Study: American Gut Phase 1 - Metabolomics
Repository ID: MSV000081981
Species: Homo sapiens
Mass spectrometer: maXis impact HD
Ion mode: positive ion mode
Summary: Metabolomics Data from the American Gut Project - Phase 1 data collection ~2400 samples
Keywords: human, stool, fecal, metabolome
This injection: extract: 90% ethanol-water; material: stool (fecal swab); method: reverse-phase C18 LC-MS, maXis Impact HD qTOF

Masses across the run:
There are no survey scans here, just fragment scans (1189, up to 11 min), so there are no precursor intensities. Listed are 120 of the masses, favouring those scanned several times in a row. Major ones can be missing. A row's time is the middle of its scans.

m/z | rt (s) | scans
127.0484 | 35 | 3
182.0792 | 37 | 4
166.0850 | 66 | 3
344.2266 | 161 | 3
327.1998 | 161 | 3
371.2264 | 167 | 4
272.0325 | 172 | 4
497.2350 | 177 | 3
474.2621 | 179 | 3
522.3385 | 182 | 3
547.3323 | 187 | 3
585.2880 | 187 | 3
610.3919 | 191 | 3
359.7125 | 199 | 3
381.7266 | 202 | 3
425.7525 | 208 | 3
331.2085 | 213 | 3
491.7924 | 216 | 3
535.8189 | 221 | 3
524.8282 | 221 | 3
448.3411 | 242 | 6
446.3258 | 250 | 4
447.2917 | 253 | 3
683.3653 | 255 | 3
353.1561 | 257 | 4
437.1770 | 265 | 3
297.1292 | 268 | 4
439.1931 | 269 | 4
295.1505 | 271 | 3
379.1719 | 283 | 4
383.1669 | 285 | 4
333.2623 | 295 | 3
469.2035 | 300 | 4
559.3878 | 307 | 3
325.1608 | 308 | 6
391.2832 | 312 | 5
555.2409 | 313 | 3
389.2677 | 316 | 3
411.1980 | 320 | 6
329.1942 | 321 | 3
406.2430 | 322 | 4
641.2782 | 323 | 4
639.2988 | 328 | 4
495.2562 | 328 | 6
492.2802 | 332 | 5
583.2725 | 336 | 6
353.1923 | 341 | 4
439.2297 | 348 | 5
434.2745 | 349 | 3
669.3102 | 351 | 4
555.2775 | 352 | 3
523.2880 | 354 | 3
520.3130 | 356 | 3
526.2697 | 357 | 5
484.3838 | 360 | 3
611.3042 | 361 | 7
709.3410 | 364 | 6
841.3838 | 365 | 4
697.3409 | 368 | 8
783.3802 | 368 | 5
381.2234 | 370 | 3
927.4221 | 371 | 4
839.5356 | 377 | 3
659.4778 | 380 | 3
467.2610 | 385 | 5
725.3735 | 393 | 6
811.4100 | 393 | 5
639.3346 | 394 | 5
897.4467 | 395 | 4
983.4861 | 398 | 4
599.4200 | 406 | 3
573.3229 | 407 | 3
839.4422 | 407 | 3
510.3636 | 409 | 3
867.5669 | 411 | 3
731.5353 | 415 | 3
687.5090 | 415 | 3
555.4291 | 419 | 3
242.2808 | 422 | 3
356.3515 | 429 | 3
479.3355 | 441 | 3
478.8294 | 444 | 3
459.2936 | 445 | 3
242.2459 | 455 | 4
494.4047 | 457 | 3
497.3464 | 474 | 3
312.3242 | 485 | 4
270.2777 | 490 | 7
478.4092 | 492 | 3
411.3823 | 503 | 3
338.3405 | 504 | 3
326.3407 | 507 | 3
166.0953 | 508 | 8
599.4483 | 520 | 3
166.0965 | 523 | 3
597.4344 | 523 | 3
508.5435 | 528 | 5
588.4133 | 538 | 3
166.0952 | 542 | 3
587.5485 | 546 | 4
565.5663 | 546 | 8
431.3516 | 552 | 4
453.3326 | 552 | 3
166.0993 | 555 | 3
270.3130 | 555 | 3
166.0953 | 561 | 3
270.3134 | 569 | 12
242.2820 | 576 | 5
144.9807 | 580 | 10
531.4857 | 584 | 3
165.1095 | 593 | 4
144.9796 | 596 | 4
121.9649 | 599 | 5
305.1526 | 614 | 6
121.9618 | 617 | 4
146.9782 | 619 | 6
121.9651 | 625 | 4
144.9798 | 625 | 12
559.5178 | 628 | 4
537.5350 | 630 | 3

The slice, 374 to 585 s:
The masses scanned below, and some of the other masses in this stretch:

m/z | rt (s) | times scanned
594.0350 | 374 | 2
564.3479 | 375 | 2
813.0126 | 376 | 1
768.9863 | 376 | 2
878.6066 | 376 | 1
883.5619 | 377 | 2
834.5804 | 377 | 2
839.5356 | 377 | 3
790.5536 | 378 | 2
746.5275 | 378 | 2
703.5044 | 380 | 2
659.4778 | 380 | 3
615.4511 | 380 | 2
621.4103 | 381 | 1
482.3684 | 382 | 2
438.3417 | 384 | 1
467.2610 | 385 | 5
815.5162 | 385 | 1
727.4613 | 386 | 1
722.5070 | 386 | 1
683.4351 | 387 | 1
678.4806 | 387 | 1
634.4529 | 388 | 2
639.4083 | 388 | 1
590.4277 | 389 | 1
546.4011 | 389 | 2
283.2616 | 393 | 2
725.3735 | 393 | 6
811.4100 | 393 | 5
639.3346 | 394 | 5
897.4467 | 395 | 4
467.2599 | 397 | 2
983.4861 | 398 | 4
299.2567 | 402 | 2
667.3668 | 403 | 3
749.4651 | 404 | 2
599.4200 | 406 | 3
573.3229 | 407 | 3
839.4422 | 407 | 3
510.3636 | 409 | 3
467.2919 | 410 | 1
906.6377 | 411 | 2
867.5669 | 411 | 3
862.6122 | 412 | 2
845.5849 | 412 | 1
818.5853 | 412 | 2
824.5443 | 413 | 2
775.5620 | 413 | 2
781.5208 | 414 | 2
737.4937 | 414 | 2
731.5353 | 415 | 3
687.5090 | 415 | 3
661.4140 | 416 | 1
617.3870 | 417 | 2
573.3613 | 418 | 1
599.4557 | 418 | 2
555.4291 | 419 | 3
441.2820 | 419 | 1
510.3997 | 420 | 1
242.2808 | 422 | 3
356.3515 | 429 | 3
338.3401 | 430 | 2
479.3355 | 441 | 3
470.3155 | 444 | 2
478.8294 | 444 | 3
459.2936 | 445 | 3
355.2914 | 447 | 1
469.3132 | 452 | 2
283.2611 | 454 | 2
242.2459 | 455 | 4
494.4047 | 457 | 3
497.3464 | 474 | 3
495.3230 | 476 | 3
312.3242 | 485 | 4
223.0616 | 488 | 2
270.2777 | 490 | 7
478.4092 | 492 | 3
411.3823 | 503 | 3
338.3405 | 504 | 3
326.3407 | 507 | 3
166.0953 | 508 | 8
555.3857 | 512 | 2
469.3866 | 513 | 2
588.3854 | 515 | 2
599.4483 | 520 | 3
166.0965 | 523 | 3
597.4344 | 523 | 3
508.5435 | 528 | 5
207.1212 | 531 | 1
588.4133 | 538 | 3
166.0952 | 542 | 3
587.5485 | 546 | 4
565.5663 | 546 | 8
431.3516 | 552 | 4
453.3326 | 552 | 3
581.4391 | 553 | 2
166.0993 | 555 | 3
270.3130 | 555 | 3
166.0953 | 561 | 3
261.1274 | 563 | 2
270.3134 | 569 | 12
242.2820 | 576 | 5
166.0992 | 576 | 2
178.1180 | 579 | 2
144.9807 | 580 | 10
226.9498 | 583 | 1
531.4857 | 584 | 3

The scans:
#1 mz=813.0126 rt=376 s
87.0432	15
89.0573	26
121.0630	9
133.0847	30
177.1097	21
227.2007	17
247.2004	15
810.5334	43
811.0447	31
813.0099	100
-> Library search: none. No confident formula. By mass alone: 87.0432 C4H7O2+.

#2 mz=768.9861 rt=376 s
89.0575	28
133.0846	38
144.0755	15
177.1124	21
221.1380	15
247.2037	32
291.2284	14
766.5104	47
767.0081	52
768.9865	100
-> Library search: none. No confident formula. By mass alone: 144.0755 C5H10N3O2+.

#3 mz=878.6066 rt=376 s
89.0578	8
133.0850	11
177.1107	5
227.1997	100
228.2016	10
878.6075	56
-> [M+NH4]+ of C42H84O17; probably CCCCCCCCCCCC(=O)OCCOCCOCCOCCOCCOCCOCCOCCOCCOCCOCCOCCOCCOCCOCCO or a near isomer. Class: Fatty Acyls.
Peak formulas, by exact mass: 133.0850 C6H13O3+ | 177.1107 C8H17O4+ | 227.1997 C14H27O2+ | 878.6075 C42H88NO17+ (precursor)

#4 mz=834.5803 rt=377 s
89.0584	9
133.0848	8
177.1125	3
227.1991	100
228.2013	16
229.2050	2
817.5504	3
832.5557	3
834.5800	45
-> [M+NH4]+ of C40H80O16; probably CCCCCCCCCCCC(=O)OCCOCCOCCOCCOCCOCCOCCOCCOCCOCCOCCOCCOCCOCCO or a near isomer. Class: Fatty Acyls.
Peak formulas, by exact mass: 133.0848 C6H13O3+ | 227.1991 C14H27O2+ | 834.5800 C40H84NO16+ (precursor)

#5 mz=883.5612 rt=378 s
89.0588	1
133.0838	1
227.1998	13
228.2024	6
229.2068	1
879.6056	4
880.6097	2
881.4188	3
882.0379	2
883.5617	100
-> Elutes with scan 3, and the two masses fit one molecule, C42H84O17, as [M+NH4]+ there and [M+Na]+ here. Tentatively CCCCCCCCCCCC(=O)OCCOCCOCCOCCOCCOCCOCCOCCOCCOCCOCCOCCOCCOCCOCCO or a related isomer (C42H84O17, [M+Na]+).

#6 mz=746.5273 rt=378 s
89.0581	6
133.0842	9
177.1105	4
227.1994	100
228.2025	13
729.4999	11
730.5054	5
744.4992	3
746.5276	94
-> [M+NH4]+ of C36H72O14; probably CCCCCCCCCCCC(=O)OCCOCCOCCOCCOCCOCCOCCOCCOCCOCCOCCOCCO or a near isomer.
Peak formulas, by exact mass: 227.1994 C14H27O2+ | 729.4999 C36H73O14+ (NH3 lost) | 746.5276 C36H76NO14+ (precursor)

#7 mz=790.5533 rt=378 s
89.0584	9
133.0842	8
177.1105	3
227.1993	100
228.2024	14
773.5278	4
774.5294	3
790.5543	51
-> [M+NH4]+ of C38H76O15; probably CCCCCCCCCCCC(=O)OCCOCCOCCOCCOCCOCCOCCOCCOCCOCCOCCOCCOCCO or a near isomer. Class: Fatty Acyls.
Peak formulas, by exact mass: 227.1993 C14H27O2+ | 773.5278 C38H77O15+ (NH3 lost) | 790.5543 C38H80NO15+ (precursor)

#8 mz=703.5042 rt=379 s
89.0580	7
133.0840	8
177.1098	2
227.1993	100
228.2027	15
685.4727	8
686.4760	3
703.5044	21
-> Tentative composition C34H72NO13+. What was isolated is the M+1 isotope of that ion.

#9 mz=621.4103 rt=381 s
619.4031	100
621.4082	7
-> Tentative composition C30H60NaO11+. What was isolated is the M+2 isotope of that ion.

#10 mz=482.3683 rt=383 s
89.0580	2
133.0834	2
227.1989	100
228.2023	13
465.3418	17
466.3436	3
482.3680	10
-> [M+NH4]+ of C24H48O8; probably CCCCCCCCCCCC(=O)OCCOCCOCCOCCOCCOCCO or a near isomer. Class: Fatty Acyls.
Peak formulas, by exact mass: 227.1989 C14H27O2+ | 465.3418 C24H49O8+ (NH3 lost) | 482.3680 C24H52NO8+ (precursor)

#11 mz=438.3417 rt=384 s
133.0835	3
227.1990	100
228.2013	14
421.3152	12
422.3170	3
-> [M+NH4]+ of C22H44O7; probably CCCCCCCCCCCC(=O)OCCOCCOCCOCCOCCO or a near isomer.
Peak formulas, by exact mass: 227.1990 C14H27O2+ | 421.3152 C22H45O7+ (NH3 lost)

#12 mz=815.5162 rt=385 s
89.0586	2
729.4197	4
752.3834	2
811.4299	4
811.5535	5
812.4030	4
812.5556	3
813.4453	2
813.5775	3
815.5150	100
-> Tentative composition C41H76NaO14+. This ion alone may not settle the call.

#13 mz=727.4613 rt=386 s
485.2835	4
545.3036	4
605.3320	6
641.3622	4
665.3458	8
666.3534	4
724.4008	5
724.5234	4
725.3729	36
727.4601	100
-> Tentative composition C37H68NaO12+. This ion alone may not settle the call.

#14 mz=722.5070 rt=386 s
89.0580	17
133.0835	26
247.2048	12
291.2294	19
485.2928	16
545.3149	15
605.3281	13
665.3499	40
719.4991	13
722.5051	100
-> Ion formula C37H72NO12+; adduct and structure open. A better scan would help confirm this.

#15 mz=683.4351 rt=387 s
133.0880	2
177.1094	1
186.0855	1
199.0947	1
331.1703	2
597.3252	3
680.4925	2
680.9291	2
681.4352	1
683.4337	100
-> Tentative composition C35H64NaO11+. This ion alone may not settle the call.

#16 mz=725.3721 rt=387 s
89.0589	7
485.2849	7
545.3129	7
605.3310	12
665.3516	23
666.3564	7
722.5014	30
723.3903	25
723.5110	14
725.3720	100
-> Tentative composition C35H58NaO14+. A better scan would help confirm this.

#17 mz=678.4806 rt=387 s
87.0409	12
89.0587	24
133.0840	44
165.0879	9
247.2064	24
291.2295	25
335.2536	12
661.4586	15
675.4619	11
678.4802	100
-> Ion formula C35H68NO11+; adduct and structure open. A better scan would help confirm this.

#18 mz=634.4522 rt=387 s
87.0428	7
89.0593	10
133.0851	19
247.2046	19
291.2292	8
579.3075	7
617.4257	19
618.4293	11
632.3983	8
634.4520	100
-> Tentatively Nonoxynol-9, CCCCCCCCCc1ccc(OCCOCCOCCOCCOCCOCCOCCOCCOCCO)cc1 (C33H60O10, [M+NH4]+).

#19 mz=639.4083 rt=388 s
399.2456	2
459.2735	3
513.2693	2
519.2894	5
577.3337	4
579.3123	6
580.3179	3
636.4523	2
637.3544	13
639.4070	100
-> Appears at about the same time as scan 18, and together they fit one molecule, C33H60O10, as [M+NH4]+ there and [M+Na]+ here. From this scan alone: Tentative composition C35H59O10+. A better scan would help confirm this.

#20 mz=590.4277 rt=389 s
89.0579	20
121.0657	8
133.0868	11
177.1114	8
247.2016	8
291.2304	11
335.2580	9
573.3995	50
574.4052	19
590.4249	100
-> Tentatively CCCCCCCCCc1ccc(OCCOCCOCCOCCOCCOCCOCCOCCO)cc1 (C31H56O9, [M+NH4]+). A better scan would help confirm this.
Structure candidates for C31H56O9 [M+NH4]+, most likely first: CCCCCCCCCc1ccc(OCCOCCOCCOCCOCCOCCOCCOCCO)cc1: 0.66 | none of these: 0.34
Peak formulas, by exact mass: 291.2304 C19H31O2+ | 573.3995 C31H57O9+ (NH3 lost) | 590.4249 C31H60NO9+ (precursor)

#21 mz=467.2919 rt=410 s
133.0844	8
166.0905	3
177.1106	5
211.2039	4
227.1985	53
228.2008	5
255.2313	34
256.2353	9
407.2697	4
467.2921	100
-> Tentative composition C28H39N2O4+. A better scan would help confirm this.

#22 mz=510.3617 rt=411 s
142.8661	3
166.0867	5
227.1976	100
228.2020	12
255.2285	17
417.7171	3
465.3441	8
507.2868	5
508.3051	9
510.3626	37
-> Tentative composition C25H52NO9+. A better scan would help confirm this. Much of the strong signal is not assigned to this ion.

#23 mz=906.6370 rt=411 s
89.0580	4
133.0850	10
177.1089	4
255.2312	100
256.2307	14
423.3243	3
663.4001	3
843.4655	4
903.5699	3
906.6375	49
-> Tentative composition C44H92NO17+. This ion alone may not settle the call.
Peak formulas, by exact mass: 133.0850 C6H13O3+ | 255.2312 C16H31O2+ | 906.6375 C44H92NO17+ (precursor)

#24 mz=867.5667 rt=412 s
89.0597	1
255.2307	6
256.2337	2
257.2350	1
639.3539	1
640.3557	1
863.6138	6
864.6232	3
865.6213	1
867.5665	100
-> Tentative composition C42H84NaO16+. This ion alone may not settle the call.

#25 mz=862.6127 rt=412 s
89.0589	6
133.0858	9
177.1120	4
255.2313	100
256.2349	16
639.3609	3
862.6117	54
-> [M+NH4]+ of C42H84O16; probably CCCCCCCCCCCCCC(=O)OCCOCCOCCOCCOCCOCCOCCOCCOCCOCCOCCOCCOCCOCCO or a near isomer. Class: Fatty Acyls.
Peak formulas, by exact mass: 89.0589 C4H9O2+ | 133.0858 C6H13O3+ | 177.1120 C8H17O4+ | 255.2313 C16H31O2+ | 862.6117 C42H88NO16+ (precursor)

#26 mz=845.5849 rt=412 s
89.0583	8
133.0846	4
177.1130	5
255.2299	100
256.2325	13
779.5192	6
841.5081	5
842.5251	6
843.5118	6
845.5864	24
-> Elutes with scan 25, and together they fit one molecule, C42H84O16, as [M+NH4]+ there and [M+H]+ here. That would make the ion C42H85O16+.
Peak formulas, by exact mass: 255.2299 C16H31O2+ | 845.5864 C42H85O16+ (precursor)

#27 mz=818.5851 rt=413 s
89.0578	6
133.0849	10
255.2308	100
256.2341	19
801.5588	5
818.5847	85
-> Tentatively CCCCCCCCCCCCCC(=O)OCCOCCOCCOCCOCCOCCOCCOCCOCCOCCOCCOCCOCCO or a related isomer (C40H80O15, [M+NH4]+). A better scan would help confirm this.
Peak formulas, by exact mass: 133.0849 C6H13O3+ | 255.2308 C16H31O2+ | 801.5588 C40H81O15+ (NH3 lost) | 818.5847 C40H84NO15+ (precursor)

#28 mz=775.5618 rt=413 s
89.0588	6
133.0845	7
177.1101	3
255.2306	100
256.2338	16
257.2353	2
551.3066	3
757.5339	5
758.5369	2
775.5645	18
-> Tentative composition C39H81O14+. What was isolated is the M+2 isotope of that ion.

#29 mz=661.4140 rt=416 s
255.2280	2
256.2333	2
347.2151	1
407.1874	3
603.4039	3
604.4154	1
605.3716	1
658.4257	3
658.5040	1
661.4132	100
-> Ion formula C32H62NaO12+; adduct and structure open. A better scan would help confirm this.

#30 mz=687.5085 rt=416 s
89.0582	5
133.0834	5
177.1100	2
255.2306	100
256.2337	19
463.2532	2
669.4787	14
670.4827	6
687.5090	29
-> Tentative composition C35H73O12+. What was isolated is the M+2 isotope of that ion.

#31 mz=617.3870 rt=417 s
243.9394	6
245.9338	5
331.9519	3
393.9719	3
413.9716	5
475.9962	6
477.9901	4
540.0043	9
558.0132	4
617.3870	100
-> Tentative composition C30H58NaO11+. A better scan would help confirm this.

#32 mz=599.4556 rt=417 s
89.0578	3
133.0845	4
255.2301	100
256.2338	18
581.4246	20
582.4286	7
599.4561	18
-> Tentative composition C40H59N2O2+. The call may need more than this one scan.
Peak formulas, by exact mass: 255.2301 C16H31O2+ | 581.4246 C40H55NO2+• | 599.4561 C40H59N2O2+ (precursor)

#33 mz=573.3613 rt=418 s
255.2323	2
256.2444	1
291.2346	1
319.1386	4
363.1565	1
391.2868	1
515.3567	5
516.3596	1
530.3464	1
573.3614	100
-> Ion formula C28H54NaO10+; adduct and structure open. A better scan would help confirm this.

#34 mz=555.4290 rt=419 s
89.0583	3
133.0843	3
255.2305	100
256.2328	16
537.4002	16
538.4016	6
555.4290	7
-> Ion C29H61O9+, likely [M+H]+ of C29H60O9; structure open. What was isolated is the M+2 isotope of that ion.

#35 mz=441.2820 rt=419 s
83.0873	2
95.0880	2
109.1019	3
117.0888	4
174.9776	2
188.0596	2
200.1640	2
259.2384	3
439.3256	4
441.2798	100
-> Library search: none. No confident formula. By mass alone: 109.1019 C8H13+.

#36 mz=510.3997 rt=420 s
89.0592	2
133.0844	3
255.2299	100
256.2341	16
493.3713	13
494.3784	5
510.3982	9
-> Tentatively CCCCCCCCCCCCCC(=O)OCCOCCOCCOCCOCCOCCO or a related isomer (C26H52O8, [M+NH4]+). Class: Fatty Acyls.
Peak formulas, by exact mass: 255.2299 C16H31O2+ | 493.3713 C26H53O8+ (NH3 lost) | 510.3982 C26H56NO8+ (precursor)

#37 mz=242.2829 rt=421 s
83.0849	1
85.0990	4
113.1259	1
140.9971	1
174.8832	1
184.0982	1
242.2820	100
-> Ion formula C16H36N+; adduct and structure open. A better scan would help confirm this.

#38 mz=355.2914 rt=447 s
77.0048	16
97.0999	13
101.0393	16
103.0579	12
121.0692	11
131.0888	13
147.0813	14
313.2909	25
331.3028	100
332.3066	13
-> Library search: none. No confident formula. By mass alone: 101.0393 C8H5+.

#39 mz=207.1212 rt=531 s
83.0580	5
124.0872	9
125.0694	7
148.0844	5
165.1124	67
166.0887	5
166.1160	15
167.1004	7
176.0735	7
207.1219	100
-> Tentative composition C8H16N4NaO+. This ion alone may not settle the call.
Peak formulas, by exact mass: 83.0580 C2H8N2Na+ | 124.0872 C6H10N3+ (C2H6NNaO lost) | 148.0844 C6H11N3Na+ (C2H5NO lost) | 165.1124 C8H13N4+ | 207.1219 C8H16N4NaO+ (precursor)

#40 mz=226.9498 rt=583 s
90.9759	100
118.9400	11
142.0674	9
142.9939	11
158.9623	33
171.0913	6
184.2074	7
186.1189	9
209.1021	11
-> Likely salt cluster ion. A better scan would help confirm this.

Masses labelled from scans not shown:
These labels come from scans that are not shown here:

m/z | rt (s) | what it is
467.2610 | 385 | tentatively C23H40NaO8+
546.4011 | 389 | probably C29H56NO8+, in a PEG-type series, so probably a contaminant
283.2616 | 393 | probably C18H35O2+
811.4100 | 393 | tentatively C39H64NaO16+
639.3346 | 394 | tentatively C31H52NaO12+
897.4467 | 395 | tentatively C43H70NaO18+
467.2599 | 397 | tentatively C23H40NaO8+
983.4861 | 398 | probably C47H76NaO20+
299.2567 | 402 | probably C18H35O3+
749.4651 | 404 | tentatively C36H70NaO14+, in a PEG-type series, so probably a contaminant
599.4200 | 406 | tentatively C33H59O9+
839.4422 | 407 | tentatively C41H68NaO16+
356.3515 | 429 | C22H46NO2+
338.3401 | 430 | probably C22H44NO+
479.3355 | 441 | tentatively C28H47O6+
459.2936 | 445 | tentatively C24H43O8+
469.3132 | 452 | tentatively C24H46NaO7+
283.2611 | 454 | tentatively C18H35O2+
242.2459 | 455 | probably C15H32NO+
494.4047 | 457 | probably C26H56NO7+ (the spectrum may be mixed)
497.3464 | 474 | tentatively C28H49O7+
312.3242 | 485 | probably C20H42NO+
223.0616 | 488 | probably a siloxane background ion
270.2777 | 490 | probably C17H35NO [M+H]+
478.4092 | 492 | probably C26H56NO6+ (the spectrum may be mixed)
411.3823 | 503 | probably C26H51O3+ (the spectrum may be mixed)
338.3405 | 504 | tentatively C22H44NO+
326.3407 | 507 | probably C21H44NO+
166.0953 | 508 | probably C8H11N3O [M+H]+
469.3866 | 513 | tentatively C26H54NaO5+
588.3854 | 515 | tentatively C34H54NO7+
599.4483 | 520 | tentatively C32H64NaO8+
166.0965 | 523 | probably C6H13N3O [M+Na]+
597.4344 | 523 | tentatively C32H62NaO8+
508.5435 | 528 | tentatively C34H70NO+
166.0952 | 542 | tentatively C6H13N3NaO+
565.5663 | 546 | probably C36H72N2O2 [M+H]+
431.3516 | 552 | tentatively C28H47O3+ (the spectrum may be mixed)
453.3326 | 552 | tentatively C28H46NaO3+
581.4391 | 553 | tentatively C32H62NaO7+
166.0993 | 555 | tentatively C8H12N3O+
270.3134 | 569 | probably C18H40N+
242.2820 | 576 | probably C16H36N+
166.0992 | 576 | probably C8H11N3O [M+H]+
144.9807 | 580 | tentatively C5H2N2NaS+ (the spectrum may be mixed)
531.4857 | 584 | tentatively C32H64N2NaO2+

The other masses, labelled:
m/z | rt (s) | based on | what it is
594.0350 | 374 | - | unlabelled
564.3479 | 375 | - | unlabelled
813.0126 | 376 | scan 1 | unlabelled
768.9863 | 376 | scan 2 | unlabelled
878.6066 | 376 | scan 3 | likely CCCCCCCCCCCC(=O)OCCOCCOCCOCCOCCOCCOCCOCCOCCOCCOCCOCCOCCOCCOCCO or an isomer, C42H84O17 [M+NH4]+, usually a lab contaminant
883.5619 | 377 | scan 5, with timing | probably [M+Na]+ of the molecule that gives 878.6066 (C42H84O17), usually a lab contaminant
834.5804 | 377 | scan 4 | likely CCCCCCCCCCCC(=O)OCCOCCOCCOCCOCCOCCOCCOCCOCCOCCOCCOCCOCCOCCO or an isomer, C40H80O16 [M+NH4]+, usually a lab contaminant
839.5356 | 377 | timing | probably [M+Na]+ of the molecule that gives 834.5804 (C40H80O16), usually a lab contaminant
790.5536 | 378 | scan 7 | likely CCCCCCCCCCCC(=O)OCCOCCOCCOCCOCCOCCOCCOCCOCCOCCOCCOCCOCCO or an isomer, C38H76O15 [M+NH4]+, usually a lab contaminant
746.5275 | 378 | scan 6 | likely CCCCCCCCCCCC(=O)OCCOCCOCCOCCOCCOCCOCCOCCOCCOCCOCCOCCO or an isomer, C36H72O14 [M+NH4]+, usually a lab contaminant
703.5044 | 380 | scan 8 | perhaps an isotope peak of C34H72NO13+, in a PEG-type series, so probably a contaminant
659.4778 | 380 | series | probably an ethoxylated polymer, one of a series 44.026 Da apart in neutral mass
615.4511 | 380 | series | probably an ethoxylated polymer, one of a series 44.026 Da apart in neutral mass
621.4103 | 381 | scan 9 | perhaps an isotope peak of C30H60NaO11+
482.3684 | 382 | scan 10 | likely CCCCCCCCCCCC(=O)OCCOCCOCCOCCOCCOCCO or an isomer, C24H48O8 [M+NH4]+, usually a lab contaminant
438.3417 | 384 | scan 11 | likely CCCCCCCCCCCC(=O)OCCOCCOCCOCCOCCO or an isomer, C22H44O7 [M+NH4]+, usually a lab contaminant
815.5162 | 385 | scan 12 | tentatively C41H76NaO14+
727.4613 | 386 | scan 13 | tentatively C37H68NaO12+
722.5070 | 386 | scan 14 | probably C37H72NO12+, in a PEG-type series, so probably a contaminant
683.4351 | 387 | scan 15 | tentatively C35H64NaO11+
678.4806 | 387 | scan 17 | probably C35H68NO11+, in a PEG-type series, so probably a contaminant
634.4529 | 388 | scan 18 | tentatively Nonoxynol-9, C33H60O10 [M+NH4]+, usually a lab contaminant
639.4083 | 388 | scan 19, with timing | tentatively C35H59O10+, though it may just be [M+Na]+ of the molecule that gives 634.4529 (tentatively Nonoxynol-9), usually a lab contaminant
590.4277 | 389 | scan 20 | tentatively CCCCCCCCCc1ccc(OCCOCCOCCOCCOCCOCCOCCOCCO)cc1, C31H56O9 [M+NH4]+, usually a lab contaminant
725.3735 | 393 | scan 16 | tentatively C35H58NaO14+
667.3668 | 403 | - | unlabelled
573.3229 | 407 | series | probably an ethoxylated polymer, one of a series 44.026 Da apart in neutral mass
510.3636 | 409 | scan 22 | tentatively C25H52NO9+ (the spectrum may be mixed)
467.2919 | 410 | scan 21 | tentatively C28H39N2O4+
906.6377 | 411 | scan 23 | tentatively C44H92NO17+
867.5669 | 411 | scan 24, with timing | probably [M+Na]+ of the molecule that gives 862.6122 (C42H84O16), usually a lab contaminant
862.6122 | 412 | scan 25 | likely CCCCCCCCCCCCCC(=O)OCCOCCOCCOCCOCCOCCOCCOCCOCCOCCOCCOCCOCCOCCO or an isomer, C42H84O16 [M+NH4]+, usually a lab contaminant
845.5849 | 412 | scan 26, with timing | probably [M+H]+ of the molecule that gives 862.6122 (C42H84O16), usually a lab contaminant
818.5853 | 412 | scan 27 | tentatively CCCCCCCCCCCCCC(=O)OCCOCCOCCOCCOCCOCCOCCOCCOCCOCCOCCOCCOCCO or an isomer, C40H80O15 [M+NH4]+, usually a lab contaminant
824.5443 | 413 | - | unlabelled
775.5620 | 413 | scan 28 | perhaps an isotope peak of C39H81O14+
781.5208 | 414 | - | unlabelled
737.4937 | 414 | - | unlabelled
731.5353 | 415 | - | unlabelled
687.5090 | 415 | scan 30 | perhaps an isotope peak of C35H73O12+
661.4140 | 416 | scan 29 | probably C32H62NaO12+, in a PEG-type series, so probably a contaminant
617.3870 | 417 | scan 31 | tentatively C30H58NaO11+, in a PEG-type series, so probably a contaminant
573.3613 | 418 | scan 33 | probably C28H54NaO10+, in a PEG-type series, so probably a contaminant
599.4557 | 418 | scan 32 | tentatively C40H59N2O2+
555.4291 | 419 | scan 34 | perhaps an isotope peak of C29H61O9+
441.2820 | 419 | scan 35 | unlabelled
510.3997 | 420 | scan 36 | tentatively CCCCCCCCCCCCCC(=O)OCCOCCOCCOCCOCCOCCO or an isomer, C26H52O8 [M+NH4]+, usually a lab contaminant
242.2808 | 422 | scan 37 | probably C16H36N+
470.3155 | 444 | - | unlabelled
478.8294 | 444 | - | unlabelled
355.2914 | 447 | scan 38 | unlabelled
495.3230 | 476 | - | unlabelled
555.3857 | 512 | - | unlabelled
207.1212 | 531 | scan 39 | tentatively C8H16N4NaO+
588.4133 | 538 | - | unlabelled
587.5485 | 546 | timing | probably [M+Na]+ of the molecule that gives 565.5663 (C36H72N2O2)
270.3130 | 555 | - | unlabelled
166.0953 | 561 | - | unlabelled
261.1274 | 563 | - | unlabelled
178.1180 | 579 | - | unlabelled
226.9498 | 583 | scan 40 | probably a salt cluster ion

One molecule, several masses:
- At 376 s, 2 masses probably come from one molecule, likely CCCCCCCCCCCC(=O)OCCOCCOCCOCCOCCOCCOCCOCCOCCOCCOCCOCCOCCOCCOCCO or an isomer (C42H84O17), usually a lab contaminant: 878.6066 [M+NH4]+ and 883.5619 [M+Na]+.
- At 377 s, 2 masses probably come from one molecule, likely CCCCCCCCCCCC(=O)OCCOCCOCCOCCOCCOCCOCCOCCOCCOCCOCCOCCOCCOCCO or an isomer (C40H80O16), usually a lab contaminant: 834.5804 [M+NH4]+ and 839.5356 [M+Na]+.
- At 412 s, 3 masses probably come from one molecule, likely CCCCCCCCCCCCCC(=O)OCCOCCOCCOCCOCCOCCOCCOCCOCCOCCOCCOCCOCCOCCO or an isomer (C42H84O16), usually a lab contaminant: 862.6122 [M+NH4]+, 845.5849 [M+H]+ and 867.5669 [M+Na]+.
- At 546 s, 2 masses probably come from one molecule, C36H72N2O2: 565.5663 [M+H]+ and 587.5485 [M+Na]+.